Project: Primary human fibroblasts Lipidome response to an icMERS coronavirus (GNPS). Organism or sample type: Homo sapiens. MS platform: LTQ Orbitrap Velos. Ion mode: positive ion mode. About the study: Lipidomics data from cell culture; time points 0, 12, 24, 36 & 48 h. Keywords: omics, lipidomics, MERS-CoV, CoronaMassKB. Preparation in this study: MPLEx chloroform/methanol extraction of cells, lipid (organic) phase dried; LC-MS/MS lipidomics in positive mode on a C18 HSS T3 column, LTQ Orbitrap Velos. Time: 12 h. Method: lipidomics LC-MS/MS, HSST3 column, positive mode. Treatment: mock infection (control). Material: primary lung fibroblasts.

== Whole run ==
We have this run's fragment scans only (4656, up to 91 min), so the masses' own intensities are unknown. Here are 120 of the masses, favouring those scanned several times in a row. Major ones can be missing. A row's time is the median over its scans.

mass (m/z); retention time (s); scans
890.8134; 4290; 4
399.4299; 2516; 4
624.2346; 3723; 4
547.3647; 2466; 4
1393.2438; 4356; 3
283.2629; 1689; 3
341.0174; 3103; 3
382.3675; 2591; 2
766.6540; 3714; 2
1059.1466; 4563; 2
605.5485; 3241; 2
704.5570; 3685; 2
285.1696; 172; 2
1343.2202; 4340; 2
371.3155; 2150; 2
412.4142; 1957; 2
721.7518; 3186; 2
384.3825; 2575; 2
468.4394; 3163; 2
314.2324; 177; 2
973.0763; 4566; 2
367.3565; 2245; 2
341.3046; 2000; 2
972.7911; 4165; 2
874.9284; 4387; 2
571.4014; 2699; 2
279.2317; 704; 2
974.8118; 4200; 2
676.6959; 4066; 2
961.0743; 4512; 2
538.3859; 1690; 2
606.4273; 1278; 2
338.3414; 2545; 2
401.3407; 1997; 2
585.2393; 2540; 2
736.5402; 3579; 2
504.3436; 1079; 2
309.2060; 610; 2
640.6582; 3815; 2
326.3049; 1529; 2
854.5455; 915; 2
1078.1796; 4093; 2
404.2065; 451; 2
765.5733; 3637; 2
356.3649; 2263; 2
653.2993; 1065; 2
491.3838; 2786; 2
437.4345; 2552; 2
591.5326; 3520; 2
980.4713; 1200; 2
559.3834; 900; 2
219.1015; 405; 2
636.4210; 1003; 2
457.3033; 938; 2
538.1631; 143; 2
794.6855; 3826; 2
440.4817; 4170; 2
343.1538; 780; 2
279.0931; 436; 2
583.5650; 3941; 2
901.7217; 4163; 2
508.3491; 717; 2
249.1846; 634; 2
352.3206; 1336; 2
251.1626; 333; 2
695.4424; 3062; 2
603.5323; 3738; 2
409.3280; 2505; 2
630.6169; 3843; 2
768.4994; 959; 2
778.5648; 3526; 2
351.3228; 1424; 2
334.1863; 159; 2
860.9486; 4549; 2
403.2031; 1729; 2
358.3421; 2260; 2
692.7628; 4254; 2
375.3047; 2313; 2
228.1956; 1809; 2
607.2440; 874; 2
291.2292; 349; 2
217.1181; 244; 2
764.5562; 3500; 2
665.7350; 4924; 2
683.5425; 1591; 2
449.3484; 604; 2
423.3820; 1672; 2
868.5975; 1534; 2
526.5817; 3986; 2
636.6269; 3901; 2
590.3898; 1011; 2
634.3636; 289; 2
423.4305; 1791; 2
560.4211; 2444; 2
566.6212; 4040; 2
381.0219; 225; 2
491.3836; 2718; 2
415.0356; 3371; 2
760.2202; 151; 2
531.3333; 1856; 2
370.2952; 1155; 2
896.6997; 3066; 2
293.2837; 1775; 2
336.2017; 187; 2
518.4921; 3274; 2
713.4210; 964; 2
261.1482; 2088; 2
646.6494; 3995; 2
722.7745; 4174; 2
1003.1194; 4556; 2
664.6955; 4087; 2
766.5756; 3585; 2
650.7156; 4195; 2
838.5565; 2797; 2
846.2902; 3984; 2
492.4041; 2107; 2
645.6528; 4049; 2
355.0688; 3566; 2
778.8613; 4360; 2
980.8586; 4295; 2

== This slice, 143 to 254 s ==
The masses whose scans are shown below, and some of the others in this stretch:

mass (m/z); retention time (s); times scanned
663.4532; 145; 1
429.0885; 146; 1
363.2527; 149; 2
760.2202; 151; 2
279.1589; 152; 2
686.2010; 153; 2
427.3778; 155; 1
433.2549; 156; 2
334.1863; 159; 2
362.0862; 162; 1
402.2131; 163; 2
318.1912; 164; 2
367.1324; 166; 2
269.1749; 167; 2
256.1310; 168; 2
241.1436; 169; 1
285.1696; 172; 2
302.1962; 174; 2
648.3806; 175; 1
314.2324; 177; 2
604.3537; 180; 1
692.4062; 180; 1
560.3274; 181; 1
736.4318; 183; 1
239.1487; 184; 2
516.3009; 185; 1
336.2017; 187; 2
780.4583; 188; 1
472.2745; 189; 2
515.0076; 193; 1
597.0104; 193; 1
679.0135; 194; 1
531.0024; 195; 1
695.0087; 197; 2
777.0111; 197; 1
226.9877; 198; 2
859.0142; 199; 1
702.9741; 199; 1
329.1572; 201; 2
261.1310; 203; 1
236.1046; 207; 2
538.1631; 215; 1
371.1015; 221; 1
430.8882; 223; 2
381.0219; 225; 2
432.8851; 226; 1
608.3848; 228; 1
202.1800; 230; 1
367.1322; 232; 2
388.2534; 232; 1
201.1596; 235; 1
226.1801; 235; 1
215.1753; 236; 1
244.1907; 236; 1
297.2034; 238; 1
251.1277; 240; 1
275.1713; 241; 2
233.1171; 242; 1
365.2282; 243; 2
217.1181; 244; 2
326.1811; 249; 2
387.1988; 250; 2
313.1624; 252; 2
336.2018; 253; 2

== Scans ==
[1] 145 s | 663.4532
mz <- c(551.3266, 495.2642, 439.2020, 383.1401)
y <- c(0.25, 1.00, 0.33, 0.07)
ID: Level 2: Tris(2,4-di-tert-butylphenyl)phosphate | C42H63O4P | [M+H]+ | CC(C)(C)c1ccc(OP(=O)(Oc2ccc(C(C)(C)C)cc2C(C)(C)C)Oc2ccc(C(C)(C)C)cc2C(C)(C)C)c(C(C)(C)C)c1 Regioisomers cannot be ruled out by MS2. Compound class: Organic phosphoric acids and derivatives.
Peaks: 551.3266: C34H48O4P+; 495.2642: C30H40O4P+; 439.2020: C26H32O4P+; 383.1401: C22H24O4P+

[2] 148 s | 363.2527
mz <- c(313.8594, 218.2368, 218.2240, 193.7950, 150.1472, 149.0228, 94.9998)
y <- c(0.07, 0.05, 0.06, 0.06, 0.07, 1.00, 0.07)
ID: [M+H]+ of C22H34O4; a weak lead is Diheptyl phthalate, CCCCCCCOC(=O)c1ccccc1C(=O)OCCCCCCC or something close to it. (p = 0.69). Likely class: Benzene and substituted derivatives.
Structure candidates for C22H34O4 [M+H]+, most likely first: 35% Diheptyl phthalate, CCCCCCCOC(=O)c1ccccc1C(=O)OCCCCCCC; 4% Diisoheptyl phthalate, CC(C)CCCCOC(=O)c1ccccc1C(=O)OCCCCC(C)C; 61% something else
Peaks: 149.0228: C8H5O3+

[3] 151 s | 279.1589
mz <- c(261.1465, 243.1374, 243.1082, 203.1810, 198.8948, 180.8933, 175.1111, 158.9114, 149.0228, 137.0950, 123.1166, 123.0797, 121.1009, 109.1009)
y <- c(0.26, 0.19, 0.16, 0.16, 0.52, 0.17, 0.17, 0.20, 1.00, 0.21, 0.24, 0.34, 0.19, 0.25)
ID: C16H23O4+; most likely C16H22O4 as [M+H]+. No structure assigned. (p = 0.87). Likely class: Benzene and substituted derivatives.
Structure candidates for C16H22O4 [M+H]+, most likely first: 8% Dibutyl phthalate, CCCCOC(=O)c1ccccc1C(=O)OCCCC; 3% Octyl hydrogen phthalate, CCCCCCCCOC(=O)c1ccccc1C(=O)O; 89% something else
Peaks: 261.1465: C16H21O3+ (loss of H2O); 243.1374: C16H19O2+ (loss of 2 H2O); 175.1111: C12H15O+; 149.0228: C8H5O3+; 137.0950: C9H13O+; 123.1166: C9H15+; 123.0797: C8H11O+; 121.1009: C9H13+; 109.1009: C8H13+

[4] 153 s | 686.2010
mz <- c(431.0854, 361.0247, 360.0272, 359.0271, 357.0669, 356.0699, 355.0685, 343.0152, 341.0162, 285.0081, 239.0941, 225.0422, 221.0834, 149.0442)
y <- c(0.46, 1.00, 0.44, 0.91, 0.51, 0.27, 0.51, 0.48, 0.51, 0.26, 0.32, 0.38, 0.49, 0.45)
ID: Likely siloxane background ion. (p = 0.95)

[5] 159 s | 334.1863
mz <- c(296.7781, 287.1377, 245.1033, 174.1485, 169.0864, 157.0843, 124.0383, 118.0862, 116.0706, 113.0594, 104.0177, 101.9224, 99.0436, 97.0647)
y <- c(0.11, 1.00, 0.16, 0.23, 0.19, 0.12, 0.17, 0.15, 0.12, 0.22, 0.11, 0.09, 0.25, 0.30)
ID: Tentative formulas, best first: C15H28NO7+ 0.63. If C15H28NO7+: fragment formulas: 174.1485 C9H20NO2+, 169.0864 C9H13O3+, 157.0843 C8H13O3+, 113.0594 C6H9O2+, 99.0436 C5H7O2+, 97.0647 C6H9O+.

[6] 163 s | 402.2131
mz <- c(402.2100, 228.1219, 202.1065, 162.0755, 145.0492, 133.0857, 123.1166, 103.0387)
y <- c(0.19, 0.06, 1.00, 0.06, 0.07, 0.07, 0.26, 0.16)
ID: C19H32NO8+; most likely C19H31NO8 as [M+H]+. No structure assigned. (p = 0.95). Likely class: Carboxylic acids and derivatives.
Structure candidates for C19H31NO8 [M+H]+, most likely first: 22% CC1(C)CC(OC(=O)CCC(=O)O)CC(C)(C)N1CCOC(=O)CCC(=O)O (in silico); 78% something else
Peaks: 402.2100: C19H32NO8+ (precursor); 228.1219: C11H18NO4+; 202.1065: C9H16NO4+; 162.0755: C6H12NO4+; 145.0492: C6H9O4+; 133.0857: C6H13O3+; 123.1166: C9H15+; 103.0387: C4H7O3+

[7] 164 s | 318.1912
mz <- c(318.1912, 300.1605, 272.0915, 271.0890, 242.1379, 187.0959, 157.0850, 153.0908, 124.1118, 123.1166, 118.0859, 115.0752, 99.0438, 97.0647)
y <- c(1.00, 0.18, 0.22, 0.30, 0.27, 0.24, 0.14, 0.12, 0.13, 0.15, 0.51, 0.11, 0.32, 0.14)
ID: Ion formula probably C15H28NO6+. A better scan would help confirm this. (p = 0.77).
Peaks: 318.1912: C15H28NO6+ (precursor); 242.1379: C12H20NO4+ (loss of C3H8O2); 187.0959: C9H15O4+; 157.0850: C8H13O3+; 153.0908: C9H13O2+; 123.1166: C9H15+; 115.0752: C6H11O2+; 99.0438: C5H7O2+; 97.0647: C6H9O+

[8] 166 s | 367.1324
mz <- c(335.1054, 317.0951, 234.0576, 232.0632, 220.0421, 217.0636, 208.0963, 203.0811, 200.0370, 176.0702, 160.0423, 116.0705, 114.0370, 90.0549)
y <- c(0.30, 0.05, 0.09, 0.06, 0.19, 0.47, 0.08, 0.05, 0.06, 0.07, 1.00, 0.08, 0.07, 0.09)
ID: C17H23N2O5S+; most likely C17H22N2O5S as [M+H]+. No structure assigned. (p = 0.98). Likely class: Carboxylic acids and derivatives.
Structure candidates for C17H22N2O5S [M+H]+, most likely first: 62% COC(=O)C(NC(=O)Cc1ccccc1)C1NC(C(=O)O)C(C)(C)S1; 38% something else
Peaks: 335.1054: C16H19N2O4S+ (loss of CH4O); 317.0951: C16H17N2O3S+; 234.0576: C12H12NO2S+; 232.0632: C9H14NO4S+; 220.0421: C11H10NO2S+; 208.0963: C11H14NO3+; 203.0811: C11H11N2O2+; 200.0370: C8H10NO3S+; 176.0702: C10H10NO2+; 160.0423: C6H10NO2S+; 116.0705: C5H10NO2+; 114.0370: C5H8NS+; 90.0549: C3H8NO2+

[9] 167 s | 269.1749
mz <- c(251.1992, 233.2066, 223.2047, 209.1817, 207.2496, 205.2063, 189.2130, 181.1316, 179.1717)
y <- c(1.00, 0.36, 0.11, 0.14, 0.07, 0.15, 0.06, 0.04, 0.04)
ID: The ion is C15H25O4+. A better scan would help confirm this. Some main peaks are unassigned, so the spectrum may be mixed.

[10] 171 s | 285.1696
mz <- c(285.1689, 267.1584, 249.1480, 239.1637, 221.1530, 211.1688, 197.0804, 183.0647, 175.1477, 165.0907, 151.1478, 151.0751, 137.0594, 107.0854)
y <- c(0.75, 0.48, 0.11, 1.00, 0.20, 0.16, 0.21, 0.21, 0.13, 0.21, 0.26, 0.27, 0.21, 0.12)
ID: C15H25O5+; most likely C15H24O5 as [M+H]+. No structure assigned. (p = 0.95).
Structure candidates for C15H24O5 [M+H]+, most likely first: 10% CCCCC(C)CCCC1=C(O)C(CC(=O)O)OC1=O; 90% something else
Peaks: 285.1689: C15H25O5+ (precursor); 267.1584: C15H23O4+ (loss of H2O); 249.1480: C15H21O3+ (loss of 2 H2O); 239.1637: C14H23O3+ (loss of CH2O2); 221.1530: C14H21O2+ (loss of CH2O2 + H2O); 211.1688: C13H23O2+ (loss of C2H2O3); 197.0804: C10H13O4+ (loss of C5H12O); 183.0647: C9H11O4+; 175.1477: C13H19+; 165.0907: C10H13O2+; 151.1478: C11H19+; 151.0751: C9H11O2+; 137.0594: C8H9O2+; 107.0854: C8H11+

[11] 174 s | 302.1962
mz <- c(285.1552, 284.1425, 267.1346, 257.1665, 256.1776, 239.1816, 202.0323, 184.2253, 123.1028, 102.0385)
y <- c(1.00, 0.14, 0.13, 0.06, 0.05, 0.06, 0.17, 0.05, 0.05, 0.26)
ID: The ion is C15H28NO5+. A better scan would help confirm this.

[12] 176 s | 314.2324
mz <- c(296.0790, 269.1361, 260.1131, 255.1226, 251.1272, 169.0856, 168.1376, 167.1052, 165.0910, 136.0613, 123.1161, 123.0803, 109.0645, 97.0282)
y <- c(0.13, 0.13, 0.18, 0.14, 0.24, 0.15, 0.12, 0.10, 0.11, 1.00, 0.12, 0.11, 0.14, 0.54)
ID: Ion formula probably C17H32NO4+. A better scan would help confirm this. (p = 0.72).
Peaks: 169.0856: C9H13O3+; 168.1376: C10H18NO+; 167.1052: C10H15O2+; 165.0910: C10H13O2+; 136.0613: C4H10NO4+; 123.1161: C9H15+; 123.0803: C8H11O+; 109.0645: C7H9O+; 97.0282: C5H5O2+

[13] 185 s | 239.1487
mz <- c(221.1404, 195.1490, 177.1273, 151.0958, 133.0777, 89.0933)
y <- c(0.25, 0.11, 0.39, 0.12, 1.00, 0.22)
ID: The ion is C10H23O6+. A better scan would help confirm this. Some main peaks are unassigned, so the spectrum may be mixed.

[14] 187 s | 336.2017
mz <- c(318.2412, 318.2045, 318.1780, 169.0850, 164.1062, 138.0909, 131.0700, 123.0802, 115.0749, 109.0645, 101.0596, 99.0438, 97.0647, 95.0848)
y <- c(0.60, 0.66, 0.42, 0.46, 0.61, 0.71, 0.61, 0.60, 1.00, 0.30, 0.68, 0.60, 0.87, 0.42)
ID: Ion formula probably C15H30NO7+. Another ion of the same compound would help confirm this. (p = 0.81).
Peaks: 169.0850: C9H13O3+; 164.1062: C10H14NO+; 138.0909: C8H12NO+; 131.0700: C6H11O3+; 123.0802: C8H11O+; 115.0749: C6H11O2+; 109.0645: C7H9O+; 101.0596: C5H9O2+; 99.0438: C5H7O2+; 97.0647: C6H9O+; 95.0848: C7H11+

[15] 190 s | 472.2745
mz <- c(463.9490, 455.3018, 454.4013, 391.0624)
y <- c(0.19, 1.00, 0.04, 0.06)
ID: Ion formula probably C20H42NO11+. A better scan would help confirm this. Some main peaks are unassigned, so the spectrum may be mixed.

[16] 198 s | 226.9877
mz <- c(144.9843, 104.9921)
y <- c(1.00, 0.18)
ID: Reads as salt cluster ion (C4H7O5Na4+). (p = 0.97)

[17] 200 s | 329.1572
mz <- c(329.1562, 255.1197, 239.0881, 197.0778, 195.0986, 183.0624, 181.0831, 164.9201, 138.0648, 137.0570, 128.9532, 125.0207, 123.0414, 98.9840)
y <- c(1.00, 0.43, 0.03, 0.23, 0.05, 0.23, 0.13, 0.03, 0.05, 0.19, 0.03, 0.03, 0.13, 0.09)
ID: Ion formula probably C14H26NaO7+. A better scan would help confirm this. (p = 0.71).
Peaks: 329.1562: C14H26NaO7+ (precursor); 255.1197: C11H20NaO5+ (loss of C3H6O2); 239.0881: C10H16NaO5+ (loss of C4H10O2); 197.0778: C8H14NaO4+; 195.0986: C9H16NaO3+; 183.0624: C7H12NaO4+; 181.0831: C8H14NaO3+; 137.0570: C6H10NaO2+; 125.0207: C4H6NaO3+; 123.0414: C5H8NaO2+

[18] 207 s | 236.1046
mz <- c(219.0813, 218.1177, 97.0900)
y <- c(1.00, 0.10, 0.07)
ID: Tentative formulas, best first: C16H14NO+ 0.74. If right, neutral C16H13NO, [M+H]+.

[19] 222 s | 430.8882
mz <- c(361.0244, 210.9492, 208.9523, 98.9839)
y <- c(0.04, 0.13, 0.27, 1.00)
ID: Likely inorganic or metal-containing ion. (p = 0.80)

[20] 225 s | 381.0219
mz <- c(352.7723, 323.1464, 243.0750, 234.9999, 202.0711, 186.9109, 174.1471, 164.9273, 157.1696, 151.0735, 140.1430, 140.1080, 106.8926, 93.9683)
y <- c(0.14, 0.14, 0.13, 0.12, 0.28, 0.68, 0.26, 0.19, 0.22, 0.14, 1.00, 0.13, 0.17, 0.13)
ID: Low-mass fragments fit 157.1696 C9H21N2+, 140.1430 C9H18N+.

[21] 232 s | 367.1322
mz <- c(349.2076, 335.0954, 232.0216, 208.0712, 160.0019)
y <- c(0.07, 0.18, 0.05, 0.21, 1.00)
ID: [M+H]+ of C17H22N2O5S; best candidate, uncertain: COC(=O)C(NC(=O)Cc1ccccc1)C1NC(C(=O)O)C(C)(C)S1. A better scan would help confirm this. (p = 0.67).
Structure candidates for C17H22N2O5S [M+H]+, most likely first: 67% COC(=O)C(NC(=O)Cc1ccccc1)C1NC(C(=O)O)C(C)(C)S1; 33% something else
Peaks: 232.0216: C11H6NO5+

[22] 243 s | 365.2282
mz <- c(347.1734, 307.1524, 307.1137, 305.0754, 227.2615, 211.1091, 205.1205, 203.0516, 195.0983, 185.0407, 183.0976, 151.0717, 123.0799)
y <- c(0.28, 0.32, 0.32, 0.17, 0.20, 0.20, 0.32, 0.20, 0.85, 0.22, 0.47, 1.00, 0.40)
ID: Tentative formulas, best first: C16H33N2O7+ 0.13.

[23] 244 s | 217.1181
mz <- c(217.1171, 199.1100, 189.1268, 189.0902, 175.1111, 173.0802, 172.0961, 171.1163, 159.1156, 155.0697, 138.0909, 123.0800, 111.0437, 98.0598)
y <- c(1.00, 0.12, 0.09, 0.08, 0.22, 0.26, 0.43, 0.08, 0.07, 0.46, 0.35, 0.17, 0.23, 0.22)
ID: C9H17N2O4+; most likely C9H16N2O4 as [M+H]+. No structure assigned. (p = 0.76).
Peaks: 217.1171: C9H17N2O4+ (precursor); 173.0802: C8H13O4+ (loss of CH4N2); 172.0961: C8H14NO3+ (loss of CH3NO); 155.0697: C8H11O3+ (loss of CH6N2O); 138.0909: C8H12NO+ (loss of CH5NO3); 123.0800: C8H11O+ (loss of CH6N2O3); 111.0437: C6H7O2+; 98.0598: C5H8NO+

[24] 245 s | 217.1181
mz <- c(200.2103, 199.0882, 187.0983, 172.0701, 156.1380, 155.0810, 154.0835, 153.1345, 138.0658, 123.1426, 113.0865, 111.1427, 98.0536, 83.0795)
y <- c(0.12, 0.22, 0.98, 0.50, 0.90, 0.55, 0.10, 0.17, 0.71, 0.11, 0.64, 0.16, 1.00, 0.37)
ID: Ion formula probably C9H17N2O4+. A better scan would help confirm this. Some main peaks are unassigned, so the spectrum may be mixed.

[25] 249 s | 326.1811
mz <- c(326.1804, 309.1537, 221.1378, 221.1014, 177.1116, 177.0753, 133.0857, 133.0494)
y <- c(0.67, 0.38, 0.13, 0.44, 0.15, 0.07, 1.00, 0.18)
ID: [M+NH4]+ of C13H24O8; best candidate, uncertain: 1,3,6,9,12,15,18-heptaoxacycloicosan-2-one, O=C1OCCOCCOCCOCCOCCOCCO1. (p = 0.70).
Structure candidates for C13H24O8 [M+NH4]+, most likely first: 70% 1,3,6,9,12,15,18-heptaoxacycloicosan-2-one, O=C1OCCOCCOCCOCCOCCOCCO1; 5% 1,4,7,10,13,16-hexaoxacyclooctadecane-2-carboxylic acid, O=C(O)C1COCCOCCOCCOCCOCCO1; 25% something else
Peaks: 326.1804: C13H28NO8+ (precursor); 309.1537: C13H25O8+ (loss of NH3); 221.1378: C10H21O5+; 221.1014: C9H17O6+; 177.1116: C8H17O4+; 177.0753: C7H13O5+; 133.0857: C6H13O3+; 133.0494: C5H9O4+

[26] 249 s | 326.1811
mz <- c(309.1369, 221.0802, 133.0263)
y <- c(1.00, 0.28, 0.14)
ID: The ion is C13H28NO8+. A better scan would help confirm this. Some main peaks are unassigned, so the spectrum may be mixed.

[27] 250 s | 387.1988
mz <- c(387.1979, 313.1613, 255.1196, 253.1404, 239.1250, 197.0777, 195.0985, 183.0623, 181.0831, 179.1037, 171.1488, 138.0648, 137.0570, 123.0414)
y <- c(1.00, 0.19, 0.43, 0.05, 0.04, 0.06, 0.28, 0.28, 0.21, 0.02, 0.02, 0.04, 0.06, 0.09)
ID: C17H32NaO8+; most likely C17H32O8 as [M+Na]+. No structure assigned. (p = 0.86).
Peaks: 387.1979: C17H32NaO8+ (precursor); 255.1196: C11H20NaO5+; 253.1404: C12H22NaO4+; 239.1250: C11H20NaO4+; 197.0777: C8H14NaO4+; 195.0985: C9H16NaO3+; 183.0623: C7H12NaO4+; 181.0831: C8H14NaO3+; 179.1037: C9H16NaO2+; 137.0570: C6H10NaO2+; 123.0414: C5H8NaO2+

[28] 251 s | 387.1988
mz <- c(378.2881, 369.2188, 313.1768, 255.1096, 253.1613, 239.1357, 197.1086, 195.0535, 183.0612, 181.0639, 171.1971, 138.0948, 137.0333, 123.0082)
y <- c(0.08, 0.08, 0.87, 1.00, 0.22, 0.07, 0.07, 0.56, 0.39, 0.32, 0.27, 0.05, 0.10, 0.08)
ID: Ion formula probably C17H32NaO8+. A better scan would help confirm this.

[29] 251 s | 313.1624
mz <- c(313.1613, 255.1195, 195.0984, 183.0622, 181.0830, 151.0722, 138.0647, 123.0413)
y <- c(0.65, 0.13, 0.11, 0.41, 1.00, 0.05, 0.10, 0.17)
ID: C14H26NaO6+; most likely C14H26O6 as [M+Na]+. No structure assigned. (p = 0.88).
Peaks: 313.1613: C14H26NaO6+ (precursor); 255.1195: C11H20NaO5+ (loss of C3H6O); 195.0984: C9H16NaO3+; 183.0622: C7H12NaO4+; 181.0830: C8H14NaO3+; 151.0722: C7H12NaO2+; 123.0413: C5H8NaO2+

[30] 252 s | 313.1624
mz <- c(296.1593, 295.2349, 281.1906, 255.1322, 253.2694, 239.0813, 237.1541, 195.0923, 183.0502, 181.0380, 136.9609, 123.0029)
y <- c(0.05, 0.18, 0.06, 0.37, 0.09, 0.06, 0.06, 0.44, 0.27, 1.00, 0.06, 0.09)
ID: Ion formula probably C14H26NaO6+. A better scan would help confirm this. Some main peaks are unassigned, so the spectrum may be mixed.

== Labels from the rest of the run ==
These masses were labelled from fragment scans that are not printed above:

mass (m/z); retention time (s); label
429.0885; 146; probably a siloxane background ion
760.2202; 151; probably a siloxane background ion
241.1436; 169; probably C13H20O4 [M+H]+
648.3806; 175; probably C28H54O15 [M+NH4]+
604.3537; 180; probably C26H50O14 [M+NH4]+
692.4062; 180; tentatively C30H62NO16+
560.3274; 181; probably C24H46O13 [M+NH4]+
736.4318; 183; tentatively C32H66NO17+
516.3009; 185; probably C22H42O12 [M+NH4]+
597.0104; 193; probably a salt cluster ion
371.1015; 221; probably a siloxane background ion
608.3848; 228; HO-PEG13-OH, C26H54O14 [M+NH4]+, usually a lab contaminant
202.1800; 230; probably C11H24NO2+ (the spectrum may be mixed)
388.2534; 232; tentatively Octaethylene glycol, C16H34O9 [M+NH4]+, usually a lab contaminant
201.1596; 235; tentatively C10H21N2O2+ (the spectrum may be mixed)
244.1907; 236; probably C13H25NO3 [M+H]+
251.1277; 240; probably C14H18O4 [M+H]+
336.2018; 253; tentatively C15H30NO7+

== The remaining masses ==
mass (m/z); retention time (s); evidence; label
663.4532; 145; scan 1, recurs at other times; putatively Tris(2,4-di-tert-butylphenyl)phosphate, C42H63O4P [M+H]+, usually a lab contaminant (perhaps background, or a peak's tail)
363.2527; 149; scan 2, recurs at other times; tentatively Diheptyl phthalate or an isomer, C22H34O4 [M+H]+, usually a lab contaminant (perhaps background, or a peak's tail)
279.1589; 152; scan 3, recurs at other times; probably C16H22O4 [M+H]+ (perhaps background, or a peak's tail)
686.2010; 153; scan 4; probably a siloxane background ion
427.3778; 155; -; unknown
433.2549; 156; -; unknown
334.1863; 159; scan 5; unknown
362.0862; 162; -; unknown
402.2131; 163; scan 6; probably C19H31NO8 [M+H]+
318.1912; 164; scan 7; tentatively C15H28NO6+
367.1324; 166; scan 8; probably C17H22N2O5S [M+H]+
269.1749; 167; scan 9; probably C15H25O4+ (the spectrum may be mixed)
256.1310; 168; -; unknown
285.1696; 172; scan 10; probably C15H24O5 [M+H]+
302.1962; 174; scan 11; probably C15H28NO5+
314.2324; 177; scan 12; tentatively C17H32NO4+
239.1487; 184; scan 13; probably C10H23O6+ (the spectrum may be mixed)
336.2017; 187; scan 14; tentatively C15H30NO7+
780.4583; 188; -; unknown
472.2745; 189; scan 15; tentatively C20H42NO11+ (the spectrum may be mixed)
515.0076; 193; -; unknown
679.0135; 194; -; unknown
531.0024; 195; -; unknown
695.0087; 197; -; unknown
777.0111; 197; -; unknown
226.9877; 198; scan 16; probably a salt cluster ion
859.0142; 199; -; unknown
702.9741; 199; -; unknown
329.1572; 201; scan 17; tentatively C14H26NaO7+
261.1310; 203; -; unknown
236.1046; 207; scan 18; unknown
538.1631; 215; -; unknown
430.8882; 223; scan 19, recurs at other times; probably an inorganic or metal-containing ion (perhaps background, or a peak's tail)
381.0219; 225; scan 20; unknown
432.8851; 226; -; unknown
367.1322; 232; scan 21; tentatively COC(=O)C(NC(=O)Cc1ccccc1)C1NC(C(=O)O)C(C)(C)S1, C17H22N2O5S [M+H]+
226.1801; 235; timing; probably [M+H-H2O]+ of the molecule that gives 244.1907 (C13H25NO3)
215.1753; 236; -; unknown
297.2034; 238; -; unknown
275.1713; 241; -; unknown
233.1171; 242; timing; probably [M+H-H2O]+ of the molecule that gives 251.1277 (C14H18O4)
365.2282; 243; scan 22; unknown
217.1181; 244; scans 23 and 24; probably C9H16N2O4 [M+H]+
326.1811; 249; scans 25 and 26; tentatively 1,3,6,9,12,15,18-heptaoxacycloicosan-2-one, C13H24O8 [M+NH4]+, usually a lab contaminant
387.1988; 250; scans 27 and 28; probably C17H32O8 [M+Na]+
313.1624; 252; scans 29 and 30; probably C14H26O6 [M+Na]+

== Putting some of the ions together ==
- At 236 s, 2 masses probably come from one molecule, C13H25NO3: 244.1907 [M+H]+ and 226.1801 [M+H-H2O]+.
- At 240 s, 2 masses probably come from one molecule, C14H18O4: 251.1277 [M+H]+ and 233.1171 [M+H-H2O]+.